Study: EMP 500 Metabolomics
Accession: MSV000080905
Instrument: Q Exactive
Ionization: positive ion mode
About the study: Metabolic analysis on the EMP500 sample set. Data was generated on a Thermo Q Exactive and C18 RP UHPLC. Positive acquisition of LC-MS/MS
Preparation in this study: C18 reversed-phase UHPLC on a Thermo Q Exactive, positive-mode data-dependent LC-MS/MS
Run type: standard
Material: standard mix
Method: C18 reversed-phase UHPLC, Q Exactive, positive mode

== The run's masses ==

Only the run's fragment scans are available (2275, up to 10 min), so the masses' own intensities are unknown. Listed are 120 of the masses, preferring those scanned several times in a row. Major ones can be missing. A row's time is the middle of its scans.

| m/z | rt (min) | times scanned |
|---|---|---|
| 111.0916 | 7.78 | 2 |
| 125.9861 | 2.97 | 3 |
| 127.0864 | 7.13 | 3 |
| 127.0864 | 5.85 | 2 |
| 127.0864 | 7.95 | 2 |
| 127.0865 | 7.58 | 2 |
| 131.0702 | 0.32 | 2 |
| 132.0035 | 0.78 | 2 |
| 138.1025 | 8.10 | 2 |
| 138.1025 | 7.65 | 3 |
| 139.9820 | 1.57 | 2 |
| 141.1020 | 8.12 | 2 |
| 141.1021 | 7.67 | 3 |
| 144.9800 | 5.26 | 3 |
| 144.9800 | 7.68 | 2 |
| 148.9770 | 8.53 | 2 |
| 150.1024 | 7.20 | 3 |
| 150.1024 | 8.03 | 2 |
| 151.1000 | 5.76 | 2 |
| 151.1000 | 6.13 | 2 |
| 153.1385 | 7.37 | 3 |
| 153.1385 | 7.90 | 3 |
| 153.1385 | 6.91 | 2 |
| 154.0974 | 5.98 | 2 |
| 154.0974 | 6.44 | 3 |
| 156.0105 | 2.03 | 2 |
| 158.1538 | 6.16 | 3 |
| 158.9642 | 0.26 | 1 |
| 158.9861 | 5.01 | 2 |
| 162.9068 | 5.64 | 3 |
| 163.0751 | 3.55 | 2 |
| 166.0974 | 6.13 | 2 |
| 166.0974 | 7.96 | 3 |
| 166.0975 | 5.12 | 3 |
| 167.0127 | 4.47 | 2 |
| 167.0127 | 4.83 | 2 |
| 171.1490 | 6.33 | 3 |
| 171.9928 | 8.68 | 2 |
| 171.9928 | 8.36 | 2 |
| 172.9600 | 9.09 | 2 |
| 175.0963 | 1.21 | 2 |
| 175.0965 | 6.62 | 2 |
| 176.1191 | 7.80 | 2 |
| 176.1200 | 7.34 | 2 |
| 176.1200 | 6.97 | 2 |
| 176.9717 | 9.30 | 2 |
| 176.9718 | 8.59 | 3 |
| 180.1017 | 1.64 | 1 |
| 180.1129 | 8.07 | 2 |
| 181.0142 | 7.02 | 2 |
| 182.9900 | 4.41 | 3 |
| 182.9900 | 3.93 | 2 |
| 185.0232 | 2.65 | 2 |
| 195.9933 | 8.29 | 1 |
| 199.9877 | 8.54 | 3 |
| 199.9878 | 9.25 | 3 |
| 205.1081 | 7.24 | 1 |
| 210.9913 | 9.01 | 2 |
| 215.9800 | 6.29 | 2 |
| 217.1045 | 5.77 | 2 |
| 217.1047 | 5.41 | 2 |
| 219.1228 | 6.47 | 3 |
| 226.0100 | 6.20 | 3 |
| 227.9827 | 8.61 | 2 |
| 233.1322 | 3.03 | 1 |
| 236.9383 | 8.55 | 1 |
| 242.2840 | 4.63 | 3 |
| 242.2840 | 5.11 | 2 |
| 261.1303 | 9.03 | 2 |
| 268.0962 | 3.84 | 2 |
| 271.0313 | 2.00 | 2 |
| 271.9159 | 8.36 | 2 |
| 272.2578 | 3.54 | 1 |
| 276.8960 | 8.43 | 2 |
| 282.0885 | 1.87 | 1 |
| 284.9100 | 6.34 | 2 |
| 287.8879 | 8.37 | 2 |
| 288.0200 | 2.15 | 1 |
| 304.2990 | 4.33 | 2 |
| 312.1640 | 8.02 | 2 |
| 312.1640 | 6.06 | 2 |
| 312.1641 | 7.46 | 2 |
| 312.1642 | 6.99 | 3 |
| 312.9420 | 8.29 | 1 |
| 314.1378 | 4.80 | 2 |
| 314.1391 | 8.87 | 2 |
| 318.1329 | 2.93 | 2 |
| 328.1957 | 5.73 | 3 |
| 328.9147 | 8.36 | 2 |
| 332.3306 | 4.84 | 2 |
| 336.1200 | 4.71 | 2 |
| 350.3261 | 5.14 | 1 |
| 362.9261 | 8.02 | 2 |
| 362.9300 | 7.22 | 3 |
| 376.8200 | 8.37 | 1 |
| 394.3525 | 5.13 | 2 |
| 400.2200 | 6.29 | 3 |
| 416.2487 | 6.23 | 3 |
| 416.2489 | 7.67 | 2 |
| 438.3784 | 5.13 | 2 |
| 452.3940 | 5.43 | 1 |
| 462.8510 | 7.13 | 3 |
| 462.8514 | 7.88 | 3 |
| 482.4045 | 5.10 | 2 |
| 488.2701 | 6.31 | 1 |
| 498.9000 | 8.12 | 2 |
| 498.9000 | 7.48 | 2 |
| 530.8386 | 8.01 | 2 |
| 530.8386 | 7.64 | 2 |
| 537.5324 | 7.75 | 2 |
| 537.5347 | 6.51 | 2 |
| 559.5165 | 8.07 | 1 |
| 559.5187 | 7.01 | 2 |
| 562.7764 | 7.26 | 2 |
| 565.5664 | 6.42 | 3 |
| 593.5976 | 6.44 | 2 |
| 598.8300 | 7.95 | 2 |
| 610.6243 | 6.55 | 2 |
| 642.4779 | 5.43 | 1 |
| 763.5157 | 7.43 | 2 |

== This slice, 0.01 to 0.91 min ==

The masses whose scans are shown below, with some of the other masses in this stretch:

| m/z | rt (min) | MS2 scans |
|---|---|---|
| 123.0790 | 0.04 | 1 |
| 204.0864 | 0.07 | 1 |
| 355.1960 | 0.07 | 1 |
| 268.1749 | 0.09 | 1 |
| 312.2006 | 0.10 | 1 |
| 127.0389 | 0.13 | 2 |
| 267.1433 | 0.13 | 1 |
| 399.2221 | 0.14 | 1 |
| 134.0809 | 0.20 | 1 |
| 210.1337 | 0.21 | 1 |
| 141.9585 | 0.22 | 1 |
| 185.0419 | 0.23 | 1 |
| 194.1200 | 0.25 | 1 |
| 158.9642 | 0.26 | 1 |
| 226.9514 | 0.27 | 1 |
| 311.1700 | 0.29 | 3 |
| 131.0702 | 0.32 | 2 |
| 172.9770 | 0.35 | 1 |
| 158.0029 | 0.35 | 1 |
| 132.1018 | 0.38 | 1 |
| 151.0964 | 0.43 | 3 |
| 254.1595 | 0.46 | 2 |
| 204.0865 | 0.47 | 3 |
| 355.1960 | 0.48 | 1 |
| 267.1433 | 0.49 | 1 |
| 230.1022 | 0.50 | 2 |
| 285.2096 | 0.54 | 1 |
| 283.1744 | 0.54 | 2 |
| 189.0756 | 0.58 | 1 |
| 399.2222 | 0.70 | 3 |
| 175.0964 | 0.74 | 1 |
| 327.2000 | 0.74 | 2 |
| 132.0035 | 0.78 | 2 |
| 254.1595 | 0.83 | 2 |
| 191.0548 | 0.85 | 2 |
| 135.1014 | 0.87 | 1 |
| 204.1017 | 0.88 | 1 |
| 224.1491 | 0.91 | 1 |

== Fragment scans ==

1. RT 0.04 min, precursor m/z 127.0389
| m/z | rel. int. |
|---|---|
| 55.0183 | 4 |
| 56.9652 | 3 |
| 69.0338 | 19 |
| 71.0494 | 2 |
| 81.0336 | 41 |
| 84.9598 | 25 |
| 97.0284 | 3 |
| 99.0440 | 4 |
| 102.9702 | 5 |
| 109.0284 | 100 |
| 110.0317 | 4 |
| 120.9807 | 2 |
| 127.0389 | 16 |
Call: The ion is C6H7O3+. (p = 1.00).
Assigned peaks:
- m/z 127.0389 C6H7O3+ precursor
- m/z 109.0284 C6H5O2+
- m/z 99.0440 C5H7O2+
- m/z 81.0336 C5H5O+
- m/z 69.0338 C4H5O+

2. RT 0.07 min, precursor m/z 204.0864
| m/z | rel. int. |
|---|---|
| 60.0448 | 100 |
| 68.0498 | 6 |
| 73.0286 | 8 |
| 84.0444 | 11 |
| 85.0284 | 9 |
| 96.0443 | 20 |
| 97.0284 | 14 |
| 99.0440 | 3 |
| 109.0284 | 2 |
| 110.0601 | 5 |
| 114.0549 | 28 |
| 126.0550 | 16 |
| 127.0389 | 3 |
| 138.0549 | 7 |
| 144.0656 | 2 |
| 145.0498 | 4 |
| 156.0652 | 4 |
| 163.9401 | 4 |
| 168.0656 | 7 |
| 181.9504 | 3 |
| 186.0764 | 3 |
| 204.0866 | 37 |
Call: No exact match. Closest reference: Glucosamine, NC1C(O)OC(CO)C(O)C1O ([M+H-H2O]+ 162.0761), shifted by +42.0106 (+C2H2O). (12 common, 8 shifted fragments) That gives C8H14NO5+. Treat the relationship as a lead only.
Assigned peaks:
- m/z 204.0866 C8H14NO5+ precursor
- m/z 186.0764 C8H12NO4+
- m/z 168.0656 C8H10NO3+
- m/z 156.0652 C7H10NO3+
- m/z 145.0498 C6H9O4+
- m/z 144.0656 C6H10NO3+
- m/z 138.0549 C7H8NO2+
- m/z 127.0389 C6H7O3+
- m/z 126.0550 C6H8NO2+
- m/z 114.0549 C5H8NO2+
- m/z 110.0601 C6H8NO+
- m/z 109.0284 C6H5O2+
- m/z 99.0440 C5H7O2+
- m/z 97.0284 C5H5O2+
- m/z 96.0443 C5H6NO+
- m/z 85.0284 C4H5O2+
- m/z 84.0444 C4H6NO+
- m/z 73.0286 C3H5O2+
- m/z 68.0498 C4H6N+
- m/z 60.0448 C2H6NO+

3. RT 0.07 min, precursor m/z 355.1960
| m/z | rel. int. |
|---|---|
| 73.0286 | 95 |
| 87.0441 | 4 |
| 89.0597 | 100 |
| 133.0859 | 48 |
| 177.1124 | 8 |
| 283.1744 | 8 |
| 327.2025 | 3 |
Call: Ion C15H31O9+, likely [M+H]+ of C15H30O9; structure open. (p = 0.98).
Chance of each structure for C15H30O9 [M+H]+:
- 0.22 O=COCCOCCOCCOCCOCCOCCOCCO (in silico)
- 0.78 something else
Assigned peaks:
- m/z 283.1744 C12H27O7+
- m/z 177.1124 C8H17O4+
- m/z 89.0597 C4H9O2+
- m/z 73.0286 C3H5O2+

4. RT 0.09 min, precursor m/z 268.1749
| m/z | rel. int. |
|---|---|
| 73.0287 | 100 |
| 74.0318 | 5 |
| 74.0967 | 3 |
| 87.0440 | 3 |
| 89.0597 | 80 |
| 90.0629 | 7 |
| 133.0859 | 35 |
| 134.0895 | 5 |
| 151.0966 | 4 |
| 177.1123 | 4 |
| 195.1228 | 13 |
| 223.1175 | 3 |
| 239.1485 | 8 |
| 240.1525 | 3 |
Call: Ion C11H26NO6+, likely [M+NH4]+ of C11H22O6; structure open. (p = 0.99).
Chance of each structure for C11H22O6 [M+NH4]+:
- 0.10 CCOCCOCCOCCOCCOC=O (in silico)
- 0.09 3-[2-[2-[2-(2-hydroxyethoxy)ethoxy]ethoxy]ethoxy]propanal, O=CCCOCCOCCOCCOCCO
- 0.04 2-[2-[2-[2-(oxiran-2-ylmethoxy)ethoxy]ethoxy]ethoxy]ethanol, OCCOCCOCCOCCOCC1CO1
- 0.77 something else
Assigned peaks:
- m/z 239.1485 C10H23O6+
- m/z 195.1228 C8H19O5+
- m/z 177.1123 C8H17O4+
- m/z 151.0966 C6H15O4+
- m/z 89.0597 C4H9O2+
- m/z 73.0287 C3H5O2+

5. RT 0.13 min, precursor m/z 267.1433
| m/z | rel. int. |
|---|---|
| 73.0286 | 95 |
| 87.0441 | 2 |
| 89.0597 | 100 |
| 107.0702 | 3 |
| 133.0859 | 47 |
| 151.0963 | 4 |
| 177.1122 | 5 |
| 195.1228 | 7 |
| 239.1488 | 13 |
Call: Ion C11H23O7+, likely [M+H]+ of C11H22O7; structure open. (p = 0.99). Likely class: Carboxylic acids and derivatives.
Chance of each structure for C11H22O7 [M+H]+:
- 0.22 O=COCCOCCOCCOCCOCCO (in silico)
- 0.78 something else
Assigned peaks:
- m/z 239.1488 C10H23O6+
- m/z 195.1228 C8H19O5+
- m/z 177.1122 C8H17O4+
- m/z 89.0597 C4H9O2+
- m/z 73.0286 C3H5O2+

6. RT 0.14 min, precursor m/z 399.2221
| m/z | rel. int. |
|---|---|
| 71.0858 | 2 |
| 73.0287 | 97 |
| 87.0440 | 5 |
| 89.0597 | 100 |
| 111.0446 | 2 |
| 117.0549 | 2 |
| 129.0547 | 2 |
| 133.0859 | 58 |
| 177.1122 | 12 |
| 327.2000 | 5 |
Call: Ion C17H35O10+, likely [M+H]+ of C17H34O10; structure open. (p = 0.93).
Chance of each structure for C17H34O10 [M+H]+:
- 0.17 O=COCCOCCOCCOCCOCCOCCOCCOCCO (in silico)
- 0.15 O=C(O)CCOCCOCCOCCOCCOCCOCCOCCO
- 0.68 something else
Assigned peaks:
- m/z 327.2000 C14H31O8+
- m/z 177.1122 C8H17O4+
- m/z 89.0597 C4H9O2+
- m/z 87.0440 C4H7O2+
- m/z 73.0287 C3H5O2+

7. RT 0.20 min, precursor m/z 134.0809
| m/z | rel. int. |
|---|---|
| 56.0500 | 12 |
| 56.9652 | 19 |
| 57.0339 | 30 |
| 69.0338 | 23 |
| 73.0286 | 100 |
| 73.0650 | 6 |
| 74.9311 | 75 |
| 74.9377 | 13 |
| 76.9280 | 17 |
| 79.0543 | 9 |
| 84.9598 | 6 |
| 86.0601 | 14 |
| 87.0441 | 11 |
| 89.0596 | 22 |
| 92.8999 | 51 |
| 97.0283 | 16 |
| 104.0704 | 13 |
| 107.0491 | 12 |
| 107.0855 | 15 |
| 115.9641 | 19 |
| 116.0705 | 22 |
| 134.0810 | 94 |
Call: The ion is C5H12NO3+. (p = 0.99).
Assigned peaks:
- m/z 134.0810 C5H12NO3+ precursor
- m/z 116.0705 C5H10NO2+
- m/z 104.0704 C4H10NO2+
- m/z 89.0596 C4H9O2+
- m/z 87.0441 C4H7O2+
- m/z 86.0601 C4H8NO+
- m/z 73.0650 C4H9O+
- m/z 73.0286 C3H5O2+
- m/z 69.0338 C4H5O+
- m/z 57.0339 C3H5O+
- m/z 56.0500 C3H6N+

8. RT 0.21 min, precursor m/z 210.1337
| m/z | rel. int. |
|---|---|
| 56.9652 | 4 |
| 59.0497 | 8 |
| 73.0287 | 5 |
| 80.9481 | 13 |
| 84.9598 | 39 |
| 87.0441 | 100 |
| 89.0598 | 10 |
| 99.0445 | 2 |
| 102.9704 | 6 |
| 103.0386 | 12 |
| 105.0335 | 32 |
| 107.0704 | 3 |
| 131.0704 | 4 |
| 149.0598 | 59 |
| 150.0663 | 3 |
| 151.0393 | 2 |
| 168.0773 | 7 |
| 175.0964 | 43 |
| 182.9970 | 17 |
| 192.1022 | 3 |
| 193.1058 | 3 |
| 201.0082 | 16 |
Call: Ion C8H20NO5+, likely [M+NH4]+ of C8H16O5; structure open. (p = 0.95).
Chance of each structure for C8H16O5 [M+NH4]+:
- 0.09 2-[2-[2-(2-hydroxyethoxy)ethoxy]ethoxy]acetaldehyde, O=CCOCCOCCOCCO
- 0.09 2-(2-hydroxyethoxy)ethyl 4-hydroxybutanoate, O=C(CCCO)OCCOCCO
- 0.82 something else
Assigned peaks:
- m/z 175.0964 C8H15O4+
- m/z 131.0704 C6H11O3+
- m/z 105.0335 C7H5O+
- m/z 103.0386 C4H7O3+
- m/z 89.0598 C4H9O2+
- m/z 87.0441 C4H7O2+
- m/z 73.0287 C3H5O2+
- m/z 59.0497 C3H7O+

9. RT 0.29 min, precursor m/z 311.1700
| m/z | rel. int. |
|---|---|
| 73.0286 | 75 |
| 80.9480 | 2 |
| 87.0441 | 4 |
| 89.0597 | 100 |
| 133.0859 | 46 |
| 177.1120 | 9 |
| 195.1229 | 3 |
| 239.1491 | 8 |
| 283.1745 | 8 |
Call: Ion C13H27O8+, likely [M+H]+ of C13H26O8; structure open. (p = 0.98).
Chance of each structure for C13H26O8 [M+H]+:
- 0.58 O=COCCOCCOCCOCCOCCOCCO
- 0.03 O=C(O)CCOCCOCCOCCOCCOCCO
- 0.39 something else
Assigned peaks:
- m/z 283.1745 C12H27O7+
- m/z 239.1491 C10H23O6+
- m/z 177.1120 C8H17O4+
- m/z 89.0597 C4H9O2+
- m/z 73.0286 C3H5O2+

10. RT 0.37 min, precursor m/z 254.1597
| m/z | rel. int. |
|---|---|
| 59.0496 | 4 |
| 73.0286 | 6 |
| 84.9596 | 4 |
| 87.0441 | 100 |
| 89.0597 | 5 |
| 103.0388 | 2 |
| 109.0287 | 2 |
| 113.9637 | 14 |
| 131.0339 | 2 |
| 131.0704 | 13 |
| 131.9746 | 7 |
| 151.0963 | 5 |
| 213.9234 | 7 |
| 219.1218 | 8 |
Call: Ion C10H24NO6+, likely [M+NH4]+ of C10H20O6; structure open. (p = 0.96).
Chance of each structure for C10H20O6 [M+NH4]+:
- 0.15 O=CCOCCOCCOCCOCCO
- 0.03 2-[2-[2-(2-hydroxyethoxy)ethoxy]ethoxy]ethyl acetate, CC(=O)OCCOCCOCCOCCO (in silico)
- 0.82 something else
Assigned peaks:
- m/z 219.1218 C10H19O5+
- m/z 151.0963 C6H15O4+
- m/z 131.0704 C6H11O3+
- m/z 89.0597 C4H9O2+
- m/z 87.0441 C4H7O2+
- m/z 73.0286 C3H5O2+
- m/z 59.0496 C3H7O+

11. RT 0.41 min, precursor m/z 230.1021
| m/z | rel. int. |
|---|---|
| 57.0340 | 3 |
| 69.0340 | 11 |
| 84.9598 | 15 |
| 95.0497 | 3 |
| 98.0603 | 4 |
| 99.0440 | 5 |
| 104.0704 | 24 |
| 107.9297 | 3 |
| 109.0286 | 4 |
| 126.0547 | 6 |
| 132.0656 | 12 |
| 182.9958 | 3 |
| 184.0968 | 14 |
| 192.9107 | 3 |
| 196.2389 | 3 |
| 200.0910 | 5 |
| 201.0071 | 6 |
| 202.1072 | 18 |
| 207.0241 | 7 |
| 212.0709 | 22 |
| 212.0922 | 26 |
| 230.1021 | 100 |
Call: The ion is C10H16NO5+. (p = 0.99).
Assigned peaks:
- m/z 230.1021 C10H16NO5+ precursor
- m/z 212.0922 C10H14NO4+
- m/z 202.1072 C9H16NO4+
- m/z 200.0910 C9H14NO4+
- m/z 184.0968 C9H14NO3+
- m/z 132.0656 C5H10NO3+
- m/z 126.0547 C6H8NO2+
- m/z 109.0286 C6H5O2+
- m/z 104.0704 C4H10NO2+
- m/z 99.0440 C5H7O2+
- m/z 98.0603 C5H8NO+
- m/z 95.0497 C6H7O+
- m/z 69.0340 C4H5O+
- m/z 57.0340 C3H5O+

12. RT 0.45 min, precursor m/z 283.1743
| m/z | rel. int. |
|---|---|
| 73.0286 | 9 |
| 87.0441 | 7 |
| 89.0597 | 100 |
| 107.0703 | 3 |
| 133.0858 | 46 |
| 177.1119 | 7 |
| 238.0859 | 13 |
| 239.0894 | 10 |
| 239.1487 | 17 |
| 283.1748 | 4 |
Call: [M+H]+ of Hexaethylene glycol (C12H26O7); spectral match. OCCOCCOCCOCCOCCOCCO.
Assigned peaks:
- m/z 283.1748 C12H27O7+ precursor
- m/z 239.1487 C10H23O6+
- m/z 177.1119 C8H17O4+ (*CCOCCOCCOCCO)
- m/z 89.0597 C4H9O2+ (*CCOCCO)
- m/z 87.0441 C4H7O2+

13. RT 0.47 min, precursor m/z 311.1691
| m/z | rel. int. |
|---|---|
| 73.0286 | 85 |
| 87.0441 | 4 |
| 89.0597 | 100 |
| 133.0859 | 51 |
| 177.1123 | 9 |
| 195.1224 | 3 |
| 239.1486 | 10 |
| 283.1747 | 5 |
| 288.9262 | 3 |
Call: Ion C13H27O8+, likely [M+H]+ of C13H26O8; structure open. (p = 0.98). Likely class: Carboxylic acids and derivatives.
Chance of each structure for C13H26O8 [M+H]+:
- 0.58 O=COCCOCCOCCOCCOCCOCCO
- 0.03 O=C(O)CCOCCOCCOCCOCCOCCO
- 0.39 something else
Assigned peaks:
- m/z 283.1747 C12H27O7+
- m/z 239.1486 C10H23O6+
- m/z 177.1123 C8H17O4+
- m/z 89.0597 C4H9O2+
- m/z 73.0286 C3H5O2+

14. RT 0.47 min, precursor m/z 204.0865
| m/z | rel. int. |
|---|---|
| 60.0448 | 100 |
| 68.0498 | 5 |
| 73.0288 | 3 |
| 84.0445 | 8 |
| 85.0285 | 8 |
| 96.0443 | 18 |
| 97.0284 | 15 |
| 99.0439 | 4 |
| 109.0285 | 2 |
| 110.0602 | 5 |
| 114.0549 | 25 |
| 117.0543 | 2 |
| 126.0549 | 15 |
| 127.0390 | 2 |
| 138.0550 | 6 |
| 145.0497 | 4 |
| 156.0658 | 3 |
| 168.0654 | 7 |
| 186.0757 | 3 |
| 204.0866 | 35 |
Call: Level 3: related to the [M+H-H2O]+ ion of Glucosamine, NC1C(O)OC(CO)C(O)C1O, with +C2H2O (+42.0106 Da). (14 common, 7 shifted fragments) Ion formula C8H14NO5+. The link is tentative.
Assigned peaks:
- m/z 204.0866 C8H14NO5+ precursor
- m/z 186.0757 C8H12NO4+
- m/z 168.0654 C8H10NO3+
- m/z 156.0658 C7H10NO3+
- m/z 145.0497 C6H9O4+
- m/z 138.0550 C7H8NO2+
- m/z 127.0390 C6H7O3+
- m/z 126.0549 C6H8NO2+
- m/z 114.0549 C5H8NO2+
- m/z 110.0602 C6H8NO+
- m/z 109.0285 C6H5O2+
- m/z 99.0439 C5H7O2+
- m/z 97.0284 C5H5O2+
- m/z 96.0443 C5H6NO+
- m/z 85.0285 C4H5O2+
- m/z 84.0445 C4H6NO+
- m/z 73.0288 C3H5O2+
- m/z 68.0498 C4H6N+
- m/z 60.0448 C2H6NO+

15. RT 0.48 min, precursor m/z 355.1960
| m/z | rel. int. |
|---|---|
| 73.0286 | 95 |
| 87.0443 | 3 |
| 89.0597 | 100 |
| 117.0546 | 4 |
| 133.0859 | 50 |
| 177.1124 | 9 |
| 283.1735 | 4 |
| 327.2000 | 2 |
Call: Ion C15H31O9+, likely [M+H]+ of C15H30O9; structure open. (p = 0.98).
Chance of each structure for C15H30O9 [M+H]+:
- 0.22 O=COCCOCCOCCOCCOCCOCCOCCO (in silico)
- 0.78 something else
Assigned peaks:
- m/z 177.1124 C8H17O4+
- m/z 117.0546 C5H9O3+
- m/z 89.0597 C4H9O2+
- m/z 73.0286 C3H5O2+

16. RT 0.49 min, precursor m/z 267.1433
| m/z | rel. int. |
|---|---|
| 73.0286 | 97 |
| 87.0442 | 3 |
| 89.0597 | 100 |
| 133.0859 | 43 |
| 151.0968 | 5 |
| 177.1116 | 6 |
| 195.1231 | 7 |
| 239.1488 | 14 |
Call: Ion C11H23O7+, likely [M+H]+ of C11H22O7; structure open. (p = 0.99).
Chance of each structure for C11H22O7 [M+H]+:
- 0.22 O=COCCOCCOCCOCCOCCO (in silico)
- 0.78 something else
Assigned peaks:
- m/z 239.1488 C10H23O6+
- m/z 195.1231 C8H19O5+
- m/z 177.1116 C8H17O4+
- m/z 151.0968 C6H15O4+
- m/z 89.0597 C4H9O2+
- m/z 73.0286 C3H5O2+

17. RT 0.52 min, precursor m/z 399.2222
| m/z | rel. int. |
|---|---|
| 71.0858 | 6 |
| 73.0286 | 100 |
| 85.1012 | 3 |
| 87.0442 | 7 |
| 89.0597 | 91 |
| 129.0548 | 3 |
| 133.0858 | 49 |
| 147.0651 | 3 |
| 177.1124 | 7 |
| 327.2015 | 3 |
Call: Ion C17H35O10+, likely [M+H]+ of C17H34O10; structure open. (p = 0.93).
Chance of each structure for C17H34O10 [M+H]+:
- 0.17 O=COCCOCCOCCOCCOCCOCCOCCOCCO (in silico)
- 0.15 O=C(O)CCOCCOCCOCCOCCOCCOCCOCCO
- 0.68 something else
Assigned peaks:
- m/z 177.1124 C8H17O4+
- m/z 89.0597 C4H9O2+
- m/z 87.0442 C4H7O2+
- m/z 73.0286 C3H5O2+
- m/z 71.0858 C5H11+

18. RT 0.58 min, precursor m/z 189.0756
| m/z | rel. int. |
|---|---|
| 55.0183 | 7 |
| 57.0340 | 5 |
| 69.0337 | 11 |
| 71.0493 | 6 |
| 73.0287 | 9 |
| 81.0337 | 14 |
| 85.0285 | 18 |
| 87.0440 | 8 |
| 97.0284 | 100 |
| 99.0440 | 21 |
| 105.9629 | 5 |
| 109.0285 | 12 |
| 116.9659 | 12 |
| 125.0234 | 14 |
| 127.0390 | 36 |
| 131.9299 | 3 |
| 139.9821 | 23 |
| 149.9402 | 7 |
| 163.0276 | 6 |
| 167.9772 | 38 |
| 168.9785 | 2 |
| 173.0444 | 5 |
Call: The ion is C8H13O5+. (p = 0.90).
Chance of each structure for C8H14O6 [M+H-H2O]+:
- 0.12 CC1OC2OC(C(O)CO)C(O)C2O1
- 0.88 something else
Assigned peaks:
- m/z 173.0444 C7H9O5+
- m/z 127.0390 C6H7O3+
- m/z 125.0234 C6H5O3+
- m/z 109.0285 C6H5O2+
- m/z 99.0440 C5H7O2+
- m/z 97.0284 C5H5O2+
- m/z 87.0440 C4H7O2+
- m/z 85.0285 C4H5O2+
- m/z 81.0337 C5H5O+
- m/z 73.0287 C3H5O2+
- m/z 71.0493 C4H7O+
- m/z 69.0337 C4H5O+
- m/z 57.0340 C3H5O+
- m/z 55.0183 C3H3O+

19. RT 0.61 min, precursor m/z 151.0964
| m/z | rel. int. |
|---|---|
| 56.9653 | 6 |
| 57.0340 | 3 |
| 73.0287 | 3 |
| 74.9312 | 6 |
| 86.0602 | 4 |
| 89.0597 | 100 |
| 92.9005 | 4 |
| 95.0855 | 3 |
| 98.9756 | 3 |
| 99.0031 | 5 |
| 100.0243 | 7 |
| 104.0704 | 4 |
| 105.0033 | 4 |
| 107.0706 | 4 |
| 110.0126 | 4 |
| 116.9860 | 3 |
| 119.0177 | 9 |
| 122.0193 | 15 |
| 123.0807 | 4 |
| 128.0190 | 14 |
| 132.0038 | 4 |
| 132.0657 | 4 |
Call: Ion C6H15O4+, likely [M+H]+ of C6H14O4; structure open. (p = 0.95).
Chance of each structure for C6H14O4 [M+H]+:
- 0.55 Triethylene glycol, OCCOCCOCCO
- 0.45 something else
Assigned peaks:
- m/z 89.0597 C4H9O2+

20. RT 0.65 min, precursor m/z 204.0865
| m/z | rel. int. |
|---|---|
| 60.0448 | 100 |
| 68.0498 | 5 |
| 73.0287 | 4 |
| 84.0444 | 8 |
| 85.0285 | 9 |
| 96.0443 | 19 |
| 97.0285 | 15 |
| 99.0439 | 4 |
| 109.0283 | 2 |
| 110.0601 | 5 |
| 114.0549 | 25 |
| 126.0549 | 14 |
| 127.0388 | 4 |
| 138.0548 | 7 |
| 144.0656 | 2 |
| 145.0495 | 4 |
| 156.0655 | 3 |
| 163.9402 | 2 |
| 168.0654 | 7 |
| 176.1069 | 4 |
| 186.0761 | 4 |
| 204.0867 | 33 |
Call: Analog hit: Glucosamine | NC1C(O)OC(CO)C(O)C1O | [M+H-H2O]+ | delta +42.0106 | +C2H2O. 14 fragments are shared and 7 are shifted. That gives C8H14NO5+. The scaffold is a hypothesis.
Assigned peaks:
- m/z 204.0867 C8H14NO5+ precursor
- m/z 186.0761 C8H12NO4+
- m/z 168.0654 C8H10NO3+
- m/z 156.0655 C7H10NO3+
- m/z 145.0495 C6H9O4+
- m/z 144.0656 C6H10NO3+
- m/z 138.0548 C7H8NO2+
- m/z 127.0388 C6H7O3+
- m/z 126.0549 C6H8NO2+
- m/z 114.0549 C5H8NO2+
- m/z 110.0601 C6H8NO+
- m/z 109.0283 C6H5O2+
- m/z 99.0439 C5H7O2+
- m/z 97.0285 C5H5O2+
- m/z 96.0443 C5H6NO+
- m/z 85.0285 C4H5O2+
- m/z 84.0444 C4H6NO+
- m/z 73.0287 C3H5O2+
- m/z 68.0498 C4H6N+
- m/z 60.0448 C2H6NO+

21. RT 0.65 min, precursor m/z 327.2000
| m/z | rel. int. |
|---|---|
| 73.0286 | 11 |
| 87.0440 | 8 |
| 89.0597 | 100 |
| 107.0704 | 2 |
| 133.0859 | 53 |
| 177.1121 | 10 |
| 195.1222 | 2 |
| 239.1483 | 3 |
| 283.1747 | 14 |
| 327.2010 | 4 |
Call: The ion is C14H31O8+. (p = 1.00).
Assigned peaks:
- m/z 327.2010 C14H31O8+ precursor
- m/z 283.1747 C12H27O7+
- m/z 177.1121 C8H17O4+
- m/z 89.0597 C4H9O2+
- m/z 87.0440 C4H7O2+
- m/z 73.0286 C3H5O2+

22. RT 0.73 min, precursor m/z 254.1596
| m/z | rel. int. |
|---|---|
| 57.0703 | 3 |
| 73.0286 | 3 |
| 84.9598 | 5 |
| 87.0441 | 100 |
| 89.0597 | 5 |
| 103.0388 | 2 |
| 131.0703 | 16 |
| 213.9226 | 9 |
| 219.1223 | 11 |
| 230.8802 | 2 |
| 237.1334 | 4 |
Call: Ion C10H24NO6+, likely [M+NH4]+ of C10H20O6; structure open. (p = 0.98).
Chance of each structure for C10H20O6 [M+NH4]+:
- 0.15 O=CCOCCOCCOCCOCCO
- 0.03 2-[2-[2-(2-hydroxyethoxy)ethoxy]ethoxy]ethyl acetate, CC(=O)OCCOCCOCCOCCO (in silico)
- 0.82 something else
Assigned peaks:
- m/z 237.1334 C10H21O6+
- m/z 219.1223 C10H19O5+
- m/z 131.0703 C6H11O3+
- m/z 89.0597 C4H9O2+
- m/z 87.0441 C4H7O2+

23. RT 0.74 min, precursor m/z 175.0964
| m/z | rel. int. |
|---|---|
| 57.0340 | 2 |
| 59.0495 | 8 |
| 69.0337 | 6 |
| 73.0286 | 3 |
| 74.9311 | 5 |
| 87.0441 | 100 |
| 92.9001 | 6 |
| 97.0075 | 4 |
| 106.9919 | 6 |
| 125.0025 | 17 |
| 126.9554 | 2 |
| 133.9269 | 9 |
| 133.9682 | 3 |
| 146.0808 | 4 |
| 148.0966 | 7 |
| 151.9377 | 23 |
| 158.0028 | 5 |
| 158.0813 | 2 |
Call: The ion is C8H15O4+. Possibly formed in the source. (p = 0.94).
Assigned peaks:
- m/z 87.0441 C4H7O2+
- m/z 69.0337 C4H5O+
- m/z 59.0495 C3H7O+

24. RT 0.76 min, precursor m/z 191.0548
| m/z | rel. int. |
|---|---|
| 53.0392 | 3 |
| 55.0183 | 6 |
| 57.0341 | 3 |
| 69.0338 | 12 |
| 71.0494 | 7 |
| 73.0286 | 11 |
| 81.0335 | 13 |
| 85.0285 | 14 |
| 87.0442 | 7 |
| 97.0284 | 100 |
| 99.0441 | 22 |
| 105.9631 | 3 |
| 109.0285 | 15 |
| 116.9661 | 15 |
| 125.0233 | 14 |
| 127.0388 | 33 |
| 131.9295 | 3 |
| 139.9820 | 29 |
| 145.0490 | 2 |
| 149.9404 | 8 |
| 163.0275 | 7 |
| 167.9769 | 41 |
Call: The ion is C7H11O6+. (p = 0.99).
Assigned peaks:
- m/z 127.0388 C6H7O3+
- m/z 125.0233 C6H5O3+
- m/z 109.0285 C6H5O2+
- m/z 99.0441 C5H7O2+
- m/z 97.0284 C5H5O2+
- m/z 87.0442 C4H7O2+
- m/z 85.0285 C4H5O2+
- m/z 81.0335 C5H5O+
- m/z 73.0286 C3H5O2+
- m/z 71.0494 C4H7O+
- m/z 69.0338 C4H5O+
- m/z 55.0183 C3H3O+

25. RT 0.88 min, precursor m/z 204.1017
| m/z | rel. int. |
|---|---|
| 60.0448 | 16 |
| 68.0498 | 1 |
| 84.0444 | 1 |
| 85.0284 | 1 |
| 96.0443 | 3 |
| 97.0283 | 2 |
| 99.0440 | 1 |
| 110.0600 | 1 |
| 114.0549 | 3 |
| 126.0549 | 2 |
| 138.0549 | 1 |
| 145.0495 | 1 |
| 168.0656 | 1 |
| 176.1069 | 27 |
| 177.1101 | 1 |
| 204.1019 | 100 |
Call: The ion is C12H14NO2+. (p = 0.99).
Assigned peaks:
- m/z 204.1019 C12H14NO2+ precursor
- m/z 176.1069 C11H14NO+
- m/z 126.0549 C6H8NO2+
- m/z 114.0549 C5H8NO2+
- m/z 97.0283 C5H5O2+
- m/z 96.0443 C5H6NO+
- m/z 85.0284 C4H5O2+
- m/z 84.0444 C4H6NO+
- m/z 60.0448 C2H6NO+

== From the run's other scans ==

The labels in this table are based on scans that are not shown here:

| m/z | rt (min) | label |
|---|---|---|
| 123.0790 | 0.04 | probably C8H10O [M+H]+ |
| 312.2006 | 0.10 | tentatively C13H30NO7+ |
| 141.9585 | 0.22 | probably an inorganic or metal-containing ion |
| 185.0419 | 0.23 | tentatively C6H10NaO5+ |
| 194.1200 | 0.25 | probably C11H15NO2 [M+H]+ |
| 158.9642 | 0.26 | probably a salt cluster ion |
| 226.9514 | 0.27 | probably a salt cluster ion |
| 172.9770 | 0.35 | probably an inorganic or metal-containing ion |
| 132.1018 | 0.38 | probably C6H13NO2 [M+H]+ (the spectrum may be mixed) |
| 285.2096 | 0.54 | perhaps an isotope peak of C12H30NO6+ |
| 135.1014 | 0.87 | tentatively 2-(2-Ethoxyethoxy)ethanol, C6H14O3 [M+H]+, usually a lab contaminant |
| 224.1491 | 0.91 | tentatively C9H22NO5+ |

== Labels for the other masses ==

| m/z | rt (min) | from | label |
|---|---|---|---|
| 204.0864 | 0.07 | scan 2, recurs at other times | C8H14NO5+ (perhaps background, or a peak's tail) |
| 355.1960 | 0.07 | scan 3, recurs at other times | probably C15H30O9 [M+H]+ (perhaps background, or a peak's tail) |
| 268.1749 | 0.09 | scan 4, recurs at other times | probably C11H22O6 [M+NH4]+ (perhaps background, or a peak's tail) |
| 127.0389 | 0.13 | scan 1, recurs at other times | C6H7O3+ (perhaps background, or a peak's tail) |
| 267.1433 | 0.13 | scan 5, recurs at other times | probably C11H22O7 [M+H]+ (perhaps background, or a peak's tail) |
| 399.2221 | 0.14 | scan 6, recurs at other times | probably C17H34O10 [M+H]+ (perhaps background, or a peak's tail) |
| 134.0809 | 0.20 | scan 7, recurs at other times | C5H12NO3+ (perhaps background, or a peak's tail) |
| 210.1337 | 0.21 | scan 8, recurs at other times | probably C8H16O5 [M+NH4]+ (perhaps background, or a peak's tail) |
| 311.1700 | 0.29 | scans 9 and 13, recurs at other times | probably C13H26O8 [M+H]+ (perhaps background, or a peak's tail) |
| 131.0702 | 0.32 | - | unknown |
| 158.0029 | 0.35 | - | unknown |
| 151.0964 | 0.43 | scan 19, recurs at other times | probably C6H14O4 [M+H]+ (perhaps background, or a peak's tail) |
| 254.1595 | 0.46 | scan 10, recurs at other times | probably C10H20O6 [M+NH4]+ (perhaps background, or a peak's tail) |
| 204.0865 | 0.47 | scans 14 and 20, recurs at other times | C8H14NO5+ (perhaps background, or a peak's tail) |
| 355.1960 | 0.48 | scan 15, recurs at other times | probably C15H30O9 [M+H]+ (perhaps background, or a peak's tail) |
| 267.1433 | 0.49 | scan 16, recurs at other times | probably C11H22O7 [M+H]+ (perhaps background, or a peak's tail) |
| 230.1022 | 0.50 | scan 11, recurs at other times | C10H16NO5+ (perhaps background, or a peak's tail) |
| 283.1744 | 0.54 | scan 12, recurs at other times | putatively Hexaethylene glycol, C12H26O7 [M+H]+, usually a lab contaminant (perhaps background, or a peak's tail) |
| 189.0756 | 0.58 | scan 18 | C8H13O5+ |
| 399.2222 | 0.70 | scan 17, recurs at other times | probably C17H34O10 [M+H]+ (perhaps background, or a peak's tail) |
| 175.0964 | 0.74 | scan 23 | C8H15O4+ |
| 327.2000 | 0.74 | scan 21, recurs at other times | C14H31O8+ (perhaps background, or a peak's tail) |
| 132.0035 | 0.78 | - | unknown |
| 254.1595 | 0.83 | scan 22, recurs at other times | probably C10H20O6 [M+NH4]+ (perhaps background, or a peak's tail) |
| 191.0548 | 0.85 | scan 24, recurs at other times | C7H11O6+ (perhaps background, or a peak's tail) |
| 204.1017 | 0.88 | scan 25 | C12H14NO2+ |